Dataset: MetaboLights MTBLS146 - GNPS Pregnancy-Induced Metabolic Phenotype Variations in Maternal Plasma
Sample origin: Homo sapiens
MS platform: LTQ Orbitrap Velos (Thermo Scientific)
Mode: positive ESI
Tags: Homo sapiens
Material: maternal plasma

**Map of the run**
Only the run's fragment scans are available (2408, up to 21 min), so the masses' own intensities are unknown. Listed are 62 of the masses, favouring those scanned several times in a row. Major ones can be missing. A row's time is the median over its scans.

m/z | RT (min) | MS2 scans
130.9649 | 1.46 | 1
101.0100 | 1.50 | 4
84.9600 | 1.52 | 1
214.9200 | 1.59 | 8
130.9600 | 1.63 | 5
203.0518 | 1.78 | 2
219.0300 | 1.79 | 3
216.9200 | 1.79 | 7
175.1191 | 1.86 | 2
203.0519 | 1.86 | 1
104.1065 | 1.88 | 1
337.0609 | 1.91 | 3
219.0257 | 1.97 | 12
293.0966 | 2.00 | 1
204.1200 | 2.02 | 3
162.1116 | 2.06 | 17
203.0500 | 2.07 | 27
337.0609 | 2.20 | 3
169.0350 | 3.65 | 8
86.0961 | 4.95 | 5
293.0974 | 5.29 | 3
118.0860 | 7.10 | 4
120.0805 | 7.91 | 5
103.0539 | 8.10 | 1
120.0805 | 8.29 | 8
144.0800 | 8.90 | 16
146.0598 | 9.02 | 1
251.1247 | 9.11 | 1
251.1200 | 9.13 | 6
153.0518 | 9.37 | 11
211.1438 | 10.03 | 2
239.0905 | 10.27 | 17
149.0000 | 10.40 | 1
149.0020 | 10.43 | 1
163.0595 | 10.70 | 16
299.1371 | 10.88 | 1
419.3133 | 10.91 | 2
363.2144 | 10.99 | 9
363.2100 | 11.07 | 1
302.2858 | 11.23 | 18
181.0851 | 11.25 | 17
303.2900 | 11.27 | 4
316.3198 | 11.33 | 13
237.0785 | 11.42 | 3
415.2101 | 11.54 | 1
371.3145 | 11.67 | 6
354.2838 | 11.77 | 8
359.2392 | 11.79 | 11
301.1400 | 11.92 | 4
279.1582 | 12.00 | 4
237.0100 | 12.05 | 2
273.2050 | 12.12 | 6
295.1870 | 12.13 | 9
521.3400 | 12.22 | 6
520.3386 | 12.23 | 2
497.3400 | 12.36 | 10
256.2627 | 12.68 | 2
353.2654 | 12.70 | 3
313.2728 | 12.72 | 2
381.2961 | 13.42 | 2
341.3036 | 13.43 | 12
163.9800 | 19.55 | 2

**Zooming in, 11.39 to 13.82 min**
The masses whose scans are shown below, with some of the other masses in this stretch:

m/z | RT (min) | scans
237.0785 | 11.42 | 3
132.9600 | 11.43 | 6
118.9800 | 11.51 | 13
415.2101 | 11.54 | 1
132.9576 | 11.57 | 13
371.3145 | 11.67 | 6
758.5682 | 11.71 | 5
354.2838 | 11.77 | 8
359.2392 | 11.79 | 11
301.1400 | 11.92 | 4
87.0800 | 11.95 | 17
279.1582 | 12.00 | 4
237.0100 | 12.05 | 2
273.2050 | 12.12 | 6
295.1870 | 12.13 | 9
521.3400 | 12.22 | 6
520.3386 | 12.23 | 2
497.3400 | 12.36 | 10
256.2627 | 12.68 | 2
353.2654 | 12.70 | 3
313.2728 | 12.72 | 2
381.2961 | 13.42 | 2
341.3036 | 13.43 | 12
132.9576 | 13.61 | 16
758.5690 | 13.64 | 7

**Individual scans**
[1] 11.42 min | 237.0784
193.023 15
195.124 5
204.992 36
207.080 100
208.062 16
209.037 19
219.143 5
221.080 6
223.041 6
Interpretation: Reads as siloxane background ion. A better scan would help confirm this. Estimated probability 0.93.

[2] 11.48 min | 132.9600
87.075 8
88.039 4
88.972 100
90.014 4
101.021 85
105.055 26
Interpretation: Reads as inorganic or metal-containing ion. A better scan would help confirm this. Estimated probability 0.78.

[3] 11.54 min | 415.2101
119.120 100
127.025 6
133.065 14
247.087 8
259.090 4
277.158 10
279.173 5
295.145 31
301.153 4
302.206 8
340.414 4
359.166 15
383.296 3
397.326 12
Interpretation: Tentative composition C24H31O6+. A better scan would help confirm this. Some main peaks are unassigned, so the spectrum may be mixed.

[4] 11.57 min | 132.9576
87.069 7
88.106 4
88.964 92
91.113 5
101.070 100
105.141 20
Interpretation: Reads as inorganic or metal-containing ion. A better scan would help confirm this. Estimated probability 0.74.

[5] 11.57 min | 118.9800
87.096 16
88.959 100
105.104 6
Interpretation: Reads as inorganic or metal-containing ion. A better scan would help confirm this. Estimated probability 0.78.

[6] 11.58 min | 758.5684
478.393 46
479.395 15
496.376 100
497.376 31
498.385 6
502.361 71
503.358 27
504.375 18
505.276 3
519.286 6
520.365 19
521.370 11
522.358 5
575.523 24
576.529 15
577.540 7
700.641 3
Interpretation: Tentative composition C42H81NO8P+. A better scan would help confirm this. Estimated probability 0.76.
Annotated peaks: 522.358 C26H53NO7P+ | 502.361 C27H53NO5P+ | 497.376 C29H54O4P+ | 496.376 C25H55NO6P+

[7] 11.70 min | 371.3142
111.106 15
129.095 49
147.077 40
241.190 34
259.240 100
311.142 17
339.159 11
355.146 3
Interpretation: Tentative composition C22H43O4+. A better scan would help confirm this. Some main peaks are unassigned, so the spectrum may be mixed.

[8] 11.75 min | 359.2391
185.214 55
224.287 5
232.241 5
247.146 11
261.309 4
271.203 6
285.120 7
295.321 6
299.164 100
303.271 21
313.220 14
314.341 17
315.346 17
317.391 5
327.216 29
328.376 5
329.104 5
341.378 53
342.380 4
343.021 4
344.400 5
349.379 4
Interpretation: Reads as siloxane background ion. A better scan would help confirm this. Estimated probability 0.93.

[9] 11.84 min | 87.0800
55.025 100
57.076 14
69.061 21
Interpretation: Tentative composition C5H11O+. A better scan would help confirm this. Some main peaks are unassigned, so the spectrum may be mixed.

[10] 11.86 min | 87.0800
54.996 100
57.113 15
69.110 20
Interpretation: Composition C5H11O+; not identified further. A better scan would help confirm this. Some main peaks are unassigned, so the spectrum may be mixed.

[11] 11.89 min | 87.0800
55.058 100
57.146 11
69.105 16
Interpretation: Composition C5H11O+; not identified further. A better scan would help confirm this. Some main peaks are unassigned, so the spectrum may be mixed.

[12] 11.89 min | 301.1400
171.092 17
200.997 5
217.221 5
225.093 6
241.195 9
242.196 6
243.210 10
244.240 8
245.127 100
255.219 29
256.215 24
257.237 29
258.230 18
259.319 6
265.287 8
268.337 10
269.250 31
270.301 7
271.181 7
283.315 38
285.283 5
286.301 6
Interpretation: Tentative composition C16H22NaO4+. Another ion of the same compound would help confirm this. Some main peaks are unassigned, so the spectrum may be mixed.

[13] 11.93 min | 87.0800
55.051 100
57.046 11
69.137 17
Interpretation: Composition C5H11O+; not identified further. A better scan would help confirm this. Some main peaks are unassigned, so the spectrum may be mixed.

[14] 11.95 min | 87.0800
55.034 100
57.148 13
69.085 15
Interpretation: Tentative composition C5H11O+. A better scan would help confirm this. Some main peaks are unassigned, so the spectrum may be mixed.

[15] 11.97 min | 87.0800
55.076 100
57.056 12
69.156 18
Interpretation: Tentative composition C5H11O+. A better scan would help confirm this. Some main peaks are unassigned, so the spectrum may be mixed.

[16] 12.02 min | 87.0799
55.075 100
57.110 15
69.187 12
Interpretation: Composition C5H11O+; not identified further. A better scan would help confirm this. Some main peaks are unassigned, so the spectrum may be mixed.

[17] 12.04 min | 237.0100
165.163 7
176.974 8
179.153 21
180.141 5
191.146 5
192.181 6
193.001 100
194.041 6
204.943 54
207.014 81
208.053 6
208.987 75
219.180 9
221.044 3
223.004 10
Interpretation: Reads as inorganic or metal-containing ion. A better scan would help confirm this. Estimated probability 0.64.

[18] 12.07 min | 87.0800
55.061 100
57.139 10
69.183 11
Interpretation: Composition C5H11O+; not identified further. A better scan would help confirm this. Some main peaks are unassigned, so the spectrum may be mixed.

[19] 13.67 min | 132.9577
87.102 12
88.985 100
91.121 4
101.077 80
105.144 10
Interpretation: Reads as inorganic or metal-containing ion. A better scan would help confirm this. Estimated probability 0.68.

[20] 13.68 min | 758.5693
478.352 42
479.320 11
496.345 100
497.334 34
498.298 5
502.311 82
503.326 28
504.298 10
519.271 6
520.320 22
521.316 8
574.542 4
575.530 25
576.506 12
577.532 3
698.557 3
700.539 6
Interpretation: Tentative composition C42H81NO8P+. A better scan would help confirm this. Some main peaks are unassigned, so the spectrum may be mixed.

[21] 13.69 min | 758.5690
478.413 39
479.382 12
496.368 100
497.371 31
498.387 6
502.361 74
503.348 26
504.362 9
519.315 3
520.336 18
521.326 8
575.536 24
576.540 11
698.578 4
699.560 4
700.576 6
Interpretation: Tentative composition C42H81NO8P+. A better scan would help confirm this. Estimated probability 0.66.
Annotated peaks: 521.326 C26H50O8P+ | 520.336 C26H51NO7P+ | 503.348 C27H52O6P+ | 502.361 C27H53NO5P+ | 498.387 C25H57NO6P+

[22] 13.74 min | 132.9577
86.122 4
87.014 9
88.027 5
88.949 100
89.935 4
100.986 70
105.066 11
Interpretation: Reads as inorganic or metal-containing ion. A better scan would help confirm this. Estimated probability 0.71.

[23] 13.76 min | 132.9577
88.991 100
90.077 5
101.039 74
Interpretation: Reads as inorganic or metal-containing ion. A better scan would help confirm this. Estimated probability 0.77.

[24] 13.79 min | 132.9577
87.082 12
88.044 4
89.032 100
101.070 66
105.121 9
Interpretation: Reads as inorganic or metal-containing ion. A better scan would help confirm this. Estimated probability 0.75.

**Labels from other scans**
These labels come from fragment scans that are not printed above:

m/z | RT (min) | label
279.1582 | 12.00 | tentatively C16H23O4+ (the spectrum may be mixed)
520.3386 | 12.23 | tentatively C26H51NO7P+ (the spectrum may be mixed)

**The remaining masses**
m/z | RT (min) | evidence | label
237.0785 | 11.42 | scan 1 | probably a siloxane background ion
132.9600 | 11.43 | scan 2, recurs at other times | probably an inorganic or metal-containing ion (perhaps background, or a peak's tail)
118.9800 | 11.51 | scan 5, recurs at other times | probably an inorganic or metal-containing ion (perhaps background, or a peak's tail)
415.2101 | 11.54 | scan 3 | tentatively C24H31O6+ (the spectrum may be mixed)
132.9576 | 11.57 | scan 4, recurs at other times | probably an inorganic or metal-containing ion (perhaps background, or a peak's tail)
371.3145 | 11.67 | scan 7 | tentatively C22H43O4+ (the spectrum may be mixed)
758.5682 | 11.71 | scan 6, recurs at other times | tentatively C42H81NO8P+ (perhaps background, or a peak's tail)
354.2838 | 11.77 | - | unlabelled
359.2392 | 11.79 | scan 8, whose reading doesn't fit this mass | unlabelled
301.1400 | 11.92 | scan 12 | tentatively C16H22NaO4+ (the spectrum may be mixed)
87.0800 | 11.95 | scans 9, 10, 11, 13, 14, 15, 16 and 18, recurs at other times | tentatively C5H11O+ (the spectrum may be mixed) (perhaps background, or a peak's tail)
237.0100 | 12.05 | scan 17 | probably an inorganic or metal-containing ion
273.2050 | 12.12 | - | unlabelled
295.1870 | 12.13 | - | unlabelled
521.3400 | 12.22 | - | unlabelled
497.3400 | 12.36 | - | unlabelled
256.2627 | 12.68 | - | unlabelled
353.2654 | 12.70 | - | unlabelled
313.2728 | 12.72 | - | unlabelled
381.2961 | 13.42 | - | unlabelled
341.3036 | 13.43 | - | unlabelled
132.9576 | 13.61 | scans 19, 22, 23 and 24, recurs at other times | probably an inorganic or metal-containing ion (perhaps background, or a peak's tail)
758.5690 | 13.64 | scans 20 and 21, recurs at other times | tentatively C42H81NO8P+ (the spectrum may be mixed) (perhaps background, or a peak's tail)